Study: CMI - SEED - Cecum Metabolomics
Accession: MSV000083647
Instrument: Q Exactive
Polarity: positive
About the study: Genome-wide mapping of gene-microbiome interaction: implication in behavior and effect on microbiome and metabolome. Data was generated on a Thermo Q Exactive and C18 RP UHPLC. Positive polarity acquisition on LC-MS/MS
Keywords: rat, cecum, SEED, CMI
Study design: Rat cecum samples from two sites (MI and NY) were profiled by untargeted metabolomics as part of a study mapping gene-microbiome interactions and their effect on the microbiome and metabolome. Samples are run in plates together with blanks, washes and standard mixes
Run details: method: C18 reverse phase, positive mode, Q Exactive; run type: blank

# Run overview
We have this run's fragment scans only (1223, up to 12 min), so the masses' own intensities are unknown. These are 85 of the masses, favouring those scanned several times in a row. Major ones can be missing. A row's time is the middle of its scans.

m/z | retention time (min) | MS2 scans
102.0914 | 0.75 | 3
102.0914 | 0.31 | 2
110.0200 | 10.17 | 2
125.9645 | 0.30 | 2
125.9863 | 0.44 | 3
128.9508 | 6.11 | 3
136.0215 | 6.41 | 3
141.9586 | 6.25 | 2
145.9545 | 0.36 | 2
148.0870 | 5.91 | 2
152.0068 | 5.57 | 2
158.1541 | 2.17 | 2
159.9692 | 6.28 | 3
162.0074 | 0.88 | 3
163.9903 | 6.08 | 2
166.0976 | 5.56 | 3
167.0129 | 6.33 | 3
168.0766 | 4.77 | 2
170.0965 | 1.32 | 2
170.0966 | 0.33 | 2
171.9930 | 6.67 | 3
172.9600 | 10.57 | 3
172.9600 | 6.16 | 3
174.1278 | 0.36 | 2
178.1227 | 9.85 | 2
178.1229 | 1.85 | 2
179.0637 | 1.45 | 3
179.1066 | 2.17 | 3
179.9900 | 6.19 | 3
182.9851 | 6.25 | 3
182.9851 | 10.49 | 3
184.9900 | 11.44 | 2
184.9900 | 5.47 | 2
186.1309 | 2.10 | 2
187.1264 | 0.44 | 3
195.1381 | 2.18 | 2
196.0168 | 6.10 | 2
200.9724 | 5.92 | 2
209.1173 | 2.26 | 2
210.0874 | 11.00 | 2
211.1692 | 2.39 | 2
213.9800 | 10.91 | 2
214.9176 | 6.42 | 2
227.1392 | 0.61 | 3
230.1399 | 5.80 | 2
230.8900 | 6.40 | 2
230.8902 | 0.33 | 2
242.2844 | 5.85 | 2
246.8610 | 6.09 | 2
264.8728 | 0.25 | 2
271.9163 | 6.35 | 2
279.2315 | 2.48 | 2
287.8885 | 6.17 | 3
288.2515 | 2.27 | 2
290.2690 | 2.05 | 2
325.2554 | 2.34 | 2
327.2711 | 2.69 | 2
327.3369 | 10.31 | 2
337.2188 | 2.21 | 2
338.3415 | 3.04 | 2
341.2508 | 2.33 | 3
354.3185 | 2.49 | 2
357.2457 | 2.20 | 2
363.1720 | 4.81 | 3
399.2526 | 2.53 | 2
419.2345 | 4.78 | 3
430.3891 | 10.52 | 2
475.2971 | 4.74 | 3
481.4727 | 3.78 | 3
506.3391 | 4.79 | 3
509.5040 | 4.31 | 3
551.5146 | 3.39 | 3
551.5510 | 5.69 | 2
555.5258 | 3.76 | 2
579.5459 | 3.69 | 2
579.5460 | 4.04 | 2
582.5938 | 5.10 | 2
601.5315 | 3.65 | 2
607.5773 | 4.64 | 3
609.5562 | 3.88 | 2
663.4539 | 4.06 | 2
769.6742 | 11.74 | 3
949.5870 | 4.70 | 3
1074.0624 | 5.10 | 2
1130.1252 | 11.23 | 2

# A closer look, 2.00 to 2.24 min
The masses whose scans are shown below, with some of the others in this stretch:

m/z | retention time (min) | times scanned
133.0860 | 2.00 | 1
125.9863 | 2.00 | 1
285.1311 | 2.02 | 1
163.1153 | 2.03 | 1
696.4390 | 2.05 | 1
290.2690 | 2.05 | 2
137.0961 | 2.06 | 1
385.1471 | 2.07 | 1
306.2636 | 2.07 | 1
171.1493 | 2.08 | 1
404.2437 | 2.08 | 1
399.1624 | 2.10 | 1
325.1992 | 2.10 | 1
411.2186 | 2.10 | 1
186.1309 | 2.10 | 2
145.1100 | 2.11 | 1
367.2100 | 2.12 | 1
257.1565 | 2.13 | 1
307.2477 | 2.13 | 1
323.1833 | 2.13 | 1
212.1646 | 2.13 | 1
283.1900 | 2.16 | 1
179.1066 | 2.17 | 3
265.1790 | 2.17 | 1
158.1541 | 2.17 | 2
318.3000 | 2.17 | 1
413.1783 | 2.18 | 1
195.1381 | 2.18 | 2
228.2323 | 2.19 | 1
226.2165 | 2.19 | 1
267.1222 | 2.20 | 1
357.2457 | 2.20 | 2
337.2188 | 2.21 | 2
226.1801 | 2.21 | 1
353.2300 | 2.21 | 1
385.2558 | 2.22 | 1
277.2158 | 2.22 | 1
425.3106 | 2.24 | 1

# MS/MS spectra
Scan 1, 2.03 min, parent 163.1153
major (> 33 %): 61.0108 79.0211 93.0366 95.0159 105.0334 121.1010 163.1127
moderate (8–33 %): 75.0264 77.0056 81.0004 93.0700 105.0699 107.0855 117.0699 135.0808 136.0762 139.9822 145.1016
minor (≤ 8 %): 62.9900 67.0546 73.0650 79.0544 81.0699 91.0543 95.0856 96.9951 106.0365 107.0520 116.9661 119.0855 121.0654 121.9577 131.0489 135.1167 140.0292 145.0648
Unknown.

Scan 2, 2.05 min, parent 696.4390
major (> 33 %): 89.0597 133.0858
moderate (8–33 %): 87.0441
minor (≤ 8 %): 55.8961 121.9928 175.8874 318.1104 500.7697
Likely HO-PEG15-OH, OCCOCCOCCOCCOCCOCCOCCOCCOCCOCCOCCOCCOCCOCCOCCO (C30H62O16, [M+NH4]+). Estimated probability 0.87. Likely class: Organooxygen compounds.
Candidates for C30H62O16 [M+NH4]+, with the chance of each: HO-PEG15-OH, OCCOCCOCCOCCOCCOCCOCCOCCOCCOCCOCCOCCOCCOCCOCCO (87%); not listed (13%)
Assigned peaks: 133.0858 C6H13O3+ (*CCOCCOCCO); 89.0597 C4H9O2+ (*CCOCCO); 87.0441 C4H7O2+

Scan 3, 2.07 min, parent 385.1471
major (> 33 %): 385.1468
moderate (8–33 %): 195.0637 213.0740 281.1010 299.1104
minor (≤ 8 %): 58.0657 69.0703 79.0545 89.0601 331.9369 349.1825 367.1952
Likely CC(O)CC(=O)OC(C)CC(=O)OC(C)CC(=O)OC(C)CC(=O)O (C16H26O9, [M+Na]+). Estimated probability 0.76. Likely class: Carboxylic acids and derivatives.
Candidates for C16H26O9 [M+Na]+, with the chance of each: CC(O)CC(=O)OC(C)CC(=O)OC(C)CC(=O)OC(C)CC(=O)O (76%); not listed (24%)
Assigned peaks: 385.1468 C16H26NaO9+ precursor; 299.1104 C12H20NaO7+; 281.1010 C14H17O6+; 213.0740 C8H14NaO5+; 195.0637 C8H12NaO4+; 89.0601 C4H9O2+; 79.0545 C6H7+; 69.0703 C5H9+

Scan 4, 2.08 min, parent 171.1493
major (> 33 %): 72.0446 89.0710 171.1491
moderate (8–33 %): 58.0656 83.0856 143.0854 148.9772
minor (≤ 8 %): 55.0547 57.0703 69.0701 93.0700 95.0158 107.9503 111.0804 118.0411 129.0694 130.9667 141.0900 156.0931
Tentatively 3-Cyclohexyl-1,1-dimethylurea, CN(C)C(=O)NC1CCCCC1 (C9H18N2O, [M+H]+). Estimated probability 0.54.
Candidates for C9H18N2O [M+H]+, with the chance of each: 3-Cyclohexyl-1,1-dimethylurea, CN(C)C(=O)NC1CCCCC1 (54%); not listed (46%)
Assigned peaks: 171.1491 C9H19N2O+ precursor; 89.0710 C3H9N2O+; 83.0856 C6H11+; 72.0446 C3H6NO+; 69.0701 C5H9+; 58.0656 C3H8N+; 55.0547 C4H7+

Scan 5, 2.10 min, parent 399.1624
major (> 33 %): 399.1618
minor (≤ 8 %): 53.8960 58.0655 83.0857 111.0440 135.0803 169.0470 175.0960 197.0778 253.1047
Ion formula probably C17H28NaO9+. Estimated probability 0.51.
Assigned peaks: 399.1618 C17H28NaO9+ precursor; 253.1047 C11H18NaO5+; 197.0778 C8H14NaO4+; 175.0960 C8H15O4+; 169.0470 C6H10NaO4+; 135.0803 C9H11O+; 111.0440 C6H7O2+; 83.0857 C6H11+

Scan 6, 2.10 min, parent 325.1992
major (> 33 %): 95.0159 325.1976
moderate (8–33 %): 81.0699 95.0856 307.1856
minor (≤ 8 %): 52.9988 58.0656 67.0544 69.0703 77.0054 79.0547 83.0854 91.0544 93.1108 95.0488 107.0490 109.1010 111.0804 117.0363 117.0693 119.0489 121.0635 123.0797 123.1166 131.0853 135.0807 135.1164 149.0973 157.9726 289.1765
Low-mass fragments fit 135.0807 C9H11O+, 131.0853 C10H11+, 109.1010 C8H13+, 107.0490 C7H7O+, 95.0856 C7H11+, 81.0699 C6H9+, 67.0544 C5H7+, 58.0656 C3H8N+.

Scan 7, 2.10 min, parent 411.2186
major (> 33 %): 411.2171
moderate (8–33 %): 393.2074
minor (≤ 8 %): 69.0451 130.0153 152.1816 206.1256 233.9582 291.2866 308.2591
Ion formula probably C23H28FN4O2+. This scan alone may not settle the call. Estimated probability 0.70.
Assigned peaks: 411.2171 C23H28FN4O2+ precursor; 393.2074 C23H26FN4O+; 69.0451 C3H5N2+

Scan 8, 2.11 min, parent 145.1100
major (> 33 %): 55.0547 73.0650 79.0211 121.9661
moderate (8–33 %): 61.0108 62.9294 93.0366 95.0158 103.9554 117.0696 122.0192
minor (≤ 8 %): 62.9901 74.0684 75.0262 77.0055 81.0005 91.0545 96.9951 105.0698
Low-mass fragments fit 73.0650 C4H9O+.

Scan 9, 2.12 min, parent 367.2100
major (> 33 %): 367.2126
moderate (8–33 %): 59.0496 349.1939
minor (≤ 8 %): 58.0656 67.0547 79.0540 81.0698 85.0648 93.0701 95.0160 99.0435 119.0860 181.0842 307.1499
Low-mass fragments fit 119.0860 C9H11+, 93.0701 C7H9+, 85.0648 C5H9O+, 81.0698 C6H9+, 79.0540 C6H7+, 67.0547 C5H7+, 59.0496 C3H7O+, 58.0656 C3H8N+.

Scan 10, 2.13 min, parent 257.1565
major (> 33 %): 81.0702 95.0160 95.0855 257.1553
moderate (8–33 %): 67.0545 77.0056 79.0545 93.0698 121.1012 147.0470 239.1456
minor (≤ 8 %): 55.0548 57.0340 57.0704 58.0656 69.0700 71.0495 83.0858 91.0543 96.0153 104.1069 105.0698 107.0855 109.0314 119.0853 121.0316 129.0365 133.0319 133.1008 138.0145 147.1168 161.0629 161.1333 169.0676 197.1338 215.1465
Neutral losses: H2O to 239.1456. Candidate ion formulas, none certain: C14H25O2S+, score 0.89. Assuming C14H25O2S+: assigned ions: 239.1456 C14H23OS+, 215.1465 C12H23OS+, 161.1333 C12H17+, 161.0629 C7H13O2S+, 147.1168 C11H15+, 147.0470 C6H11O2S+, 133.1008 C10H13+, 133.0319 C5H9O2S+, 121.1012 C9H13+, 121.0316 C4H9O2S+, 119.0853 C9H11+, 107.0855 C8H11+, 105.0698 C8H9+, 95.0855 C7H11+, 95.0160 C2H7O2S+, 93.0698 C7H9+, 91.0543 C7H7+, 83.0858 C6H11+, 81.0702 C6H9+, 79.0545 C6H7+, 77.0056 C2H5OS+, 69.0700 C5H9+, 67.0545 C5H7+, 57.0704 C4H9+, 55.0548 C4H7+.

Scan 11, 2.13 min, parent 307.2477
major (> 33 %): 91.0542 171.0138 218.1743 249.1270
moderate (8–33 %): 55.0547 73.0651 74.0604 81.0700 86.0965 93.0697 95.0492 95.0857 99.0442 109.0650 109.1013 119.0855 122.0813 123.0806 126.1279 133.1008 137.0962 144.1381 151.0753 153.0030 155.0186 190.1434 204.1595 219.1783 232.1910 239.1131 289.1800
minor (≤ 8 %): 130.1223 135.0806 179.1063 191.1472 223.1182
Low-mass fragments fit 126.1279 C8H16N+, 99.0442 C5H7O2+, 95.0857 C7H11+, 95.0492 C6H7O+, 93.0697 C7H9+, 91.0542 C7H7+, 86.0965 C5H12N+, 81.0700 C6H9+, 74.0604 C3H8NO+, 73.0651 C4H9O+, 55.0547 C4H7+. Commonly read as 91.0542 (benzyl or tropylium), 86.0965 (leucine or isoleucine immonium), though other structures fit.

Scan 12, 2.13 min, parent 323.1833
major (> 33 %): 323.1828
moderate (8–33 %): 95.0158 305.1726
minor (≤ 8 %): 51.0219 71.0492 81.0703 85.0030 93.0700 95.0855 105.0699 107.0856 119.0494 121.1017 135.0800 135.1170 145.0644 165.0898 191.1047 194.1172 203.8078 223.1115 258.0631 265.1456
Neutral losses: H2O to 305.1726. Low-mass fragments fit 135.1170 C10H15+, 121.1017 C9H13+, 107.0856 C8H11+, 105.0699 C8H9+, 95.0855 C7H11+, 93.0700 C7H9+, 81.0703 C6H9+, 71.0492 C4H7O+.

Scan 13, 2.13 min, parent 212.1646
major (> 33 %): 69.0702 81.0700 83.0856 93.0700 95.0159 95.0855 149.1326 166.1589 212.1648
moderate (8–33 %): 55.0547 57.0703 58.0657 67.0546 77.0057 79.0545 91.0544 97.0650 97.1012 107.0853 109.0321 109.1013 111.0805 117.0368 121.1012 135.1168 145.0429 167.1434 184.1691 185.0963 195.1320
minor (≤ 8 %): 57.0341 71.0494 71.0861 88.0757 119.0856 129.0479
Ion formula probably C12H22NO2+. This ion alone may not settle the call. Estimated probability 0.89.
Assigned peaks: 212.1648 C12H22NO2+ precursor; 184.1691 C11H22NO+; 167.1434 C11H19O+; 166.1589 C11H20N+; 149.1326 C11H17+; 135.1168 C10H15+; 121.1012 C9H13+; 119.0856 C9H11+; 111.0805 C7H11O+; 109.1013 C8H13+; 107.0853 C8H11+; 97.1012 C7H13+; 97.0650 C6H9O+; 95.0855 C7H11+; 93.0700 C7H9+; 91.0544 C7H7+; 83.0856 C6H11+; 81.0700 C6H9+; 79.0545 C6H7+; 71.0861 C5H11+; 71.0494 C4H7O+; 69.0702 C5H9+; 67.0546 C5H7+; 57.0703 C4H9+; 57.0341 C3H5O+; 55.0547 C4H7+

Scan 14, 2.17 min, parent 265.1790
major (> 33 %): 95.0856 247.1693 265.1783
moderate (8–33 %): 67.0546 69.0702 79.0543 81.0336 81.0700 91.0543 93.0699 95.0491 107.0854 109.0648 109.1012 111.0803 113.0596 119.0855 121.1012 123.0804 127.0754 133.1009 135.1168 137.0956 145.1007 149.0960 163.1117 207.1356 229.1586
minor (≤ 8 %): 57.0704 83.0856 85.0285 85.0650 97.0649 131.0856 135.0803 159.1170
Composition C16H25O3+; not identified further. Estimated probability 0.99.
Assigned peaks: 265.1783 C16H25O3+ precursor; 247.1693 C16H23O2+; 229.1586 C16H21O+; 163.1117 C11H15O+; 159.1170 C12H15+; 149.0960 C10H13O+; 145.1007 C11H13+; 137.0956 C9H13O+; 135.1168 C10H15+; 135.0803 C9H11O+; 133.1009 C10H13+; 131.0856 C10H11+; 127.0754 C7H11O2+; 123.0804 C8H11O+; 121.1012 C9H13+; 119.0855 C9H11+; 113.0596 C6H9O2+; 111.0803 C7H11O+; 109.1012 C8H13+; 109.0648 C7H9O+; 107.0854 C8H11+; 97.0649 C6H9O+; 95.0856 C7H11+; 95.0491 C6H7O+; 93.0699 C7H9+; 91.0543 C7H7+; 85.0650 C5H9O+; 85.0285 C4H5O2+; 83.0856 C6H11+; 81.0700 C6H9+; 81.0336 C5H5O+; 79.0543 C6H7+; 69.0702 C5H9+; 67.0546 C5H7+; 57.0704 C4H9+

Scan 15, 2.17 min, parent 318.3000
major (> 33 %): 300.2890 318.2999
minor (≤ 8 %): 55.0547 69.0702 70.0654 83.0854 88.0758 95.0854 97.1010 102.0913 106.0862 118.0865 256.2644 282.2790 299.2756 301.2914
Composition C18H40NO3+; not identified further. Estimated probability 1.00.
Assigned peaks: 318.2999 C18H40NO3+ precursor; 300.2890 C18H38NO2+; 282.2790 C18H36NO+; 256.2644 C16H34NO+; 118.0865 C5H12NO2+; 106.0862 C4H12NO2+; 102.0913 C5H12NO+; 88.0758 C4H10NO+; 83.0854 C6H11+; 70.0654 C4H8N+; 69.0702 C5H9+; 55.0547 C4H7+

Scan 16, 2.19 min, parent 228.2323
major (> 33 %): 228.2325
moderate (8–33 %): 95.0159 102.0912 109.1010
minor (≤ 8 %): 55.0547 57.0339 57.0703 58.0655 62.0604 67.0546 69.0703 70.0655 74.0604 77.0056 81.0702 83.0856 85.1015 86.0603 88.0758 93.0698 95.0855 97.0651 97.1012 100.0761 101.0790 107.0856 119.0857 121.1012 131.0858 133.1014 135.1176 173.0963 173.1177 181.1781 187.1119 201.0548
Likely formula C14H29NO ([M+H]+, ion C14H30NO+). Estimated probability 0.73.
Candidates for C14H29NO [M+H]+, with the chance of each: Tetradecanamide, CCCCCCCCCCCCCC(N)=O (35%); not listed (65%)
Assigned peaks: 228.2325 C14H30NO+ precursor; 121.1012 C9H13+; 109.1010 C8H13+; 107.0856 C8H11+; 102.0912 C5H12NO+; 100.0761 C5H10NO+; 97.1012 C7H13+; 97.0651 C6H9O+; 95.0855 C7H11+; 93.0698 C7H9+; 88.0758 C4H10NO+; 86.0603 C4H8NO+; 83.0856 C6H11+; 81.0702 C6H9+; 70.0655 C4H8N+; 69.0703 C5H9+; 67.0546 C5H7+; 62.0604 C2H8NO+; 58.0655 C3H8N+; 57.0703 C4H9+; 57.0339 C3H5O+; 55.0547 C4H7+

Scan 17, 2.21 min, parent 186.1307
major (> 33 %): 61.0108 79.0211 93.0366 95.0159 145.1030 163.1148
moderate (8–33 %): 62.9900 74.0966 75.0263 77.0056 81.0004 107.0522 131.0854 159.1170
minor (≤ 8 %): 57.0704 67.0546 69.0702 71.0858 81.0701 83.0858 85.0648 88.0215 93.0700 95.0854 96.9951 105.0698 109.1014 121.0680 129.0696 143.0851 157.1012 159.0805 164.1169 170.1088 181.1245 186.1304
Low-mass fragments fit 83.0858 C6H11+, 81.0701 C6H9+, 74.0966 C4H12N+, 71.0858 C5H11+, 67.0546 C5H7+, 57.0704 C4H9+.

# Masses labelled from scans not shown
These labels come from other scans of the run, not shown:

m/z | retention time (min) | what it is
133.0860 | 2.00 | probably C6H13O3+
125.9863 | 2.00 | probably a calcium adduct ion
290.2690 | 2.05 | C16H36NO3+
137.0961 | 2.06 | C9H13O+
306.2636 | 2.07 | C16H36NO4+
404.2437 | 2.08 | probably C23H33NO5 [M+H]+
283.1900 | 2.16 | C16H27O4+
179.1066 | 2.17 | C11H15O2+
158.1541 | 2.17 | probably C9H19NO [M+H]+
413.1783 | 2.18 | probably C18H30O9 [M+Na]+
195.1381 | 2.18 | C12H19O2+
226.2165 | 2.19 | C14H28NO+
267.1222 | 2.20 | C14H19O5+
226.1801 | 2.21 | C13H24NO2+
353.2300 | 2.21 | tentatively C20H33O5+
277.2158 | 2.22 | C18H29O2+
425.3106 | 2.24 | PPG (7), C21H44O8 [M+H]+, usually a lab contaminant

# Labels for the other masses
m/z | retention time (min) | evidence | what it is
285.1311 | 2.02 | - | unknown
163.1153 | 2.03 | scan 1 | unknown
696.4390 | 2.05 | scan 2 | likely HO-PEG15-OH, C30H62O16 [M+NH4]+, usually a lab contaminant
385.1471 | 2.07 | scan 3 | likely CC(O)CC(=O)OC(C)CC(=O)OC(C)CC(=O)OC(C)CC(=O)O, C16H26O9 [M+Na]+
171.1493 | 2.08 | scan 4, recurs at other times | tentatively 3-Cyclohexyl-1,1-dimethylurea, C9H18N2O [M+H]+ (perhaps background, or a peak's tail)
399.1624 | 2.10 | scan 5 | tentatively C17H28NaO9+
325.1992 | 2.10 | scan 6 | unknown
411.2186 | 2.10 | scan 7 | tentatively C23H28FN4O2+
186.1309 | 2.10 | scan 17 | unknown
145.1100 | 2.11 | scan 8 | unknown
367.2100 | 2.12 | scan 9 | unknown
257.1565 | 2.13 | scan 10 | unknown
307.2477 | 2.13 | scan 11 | unknown
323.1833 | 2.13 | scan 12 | unknown
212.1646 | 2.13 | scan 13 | tentatively C12H22NO2+
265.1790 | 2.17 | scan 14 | C16H25O3+
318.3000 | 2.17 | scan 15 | C18H40NO3+
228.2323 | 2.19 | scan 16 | probably C14H29NO [M+H]+
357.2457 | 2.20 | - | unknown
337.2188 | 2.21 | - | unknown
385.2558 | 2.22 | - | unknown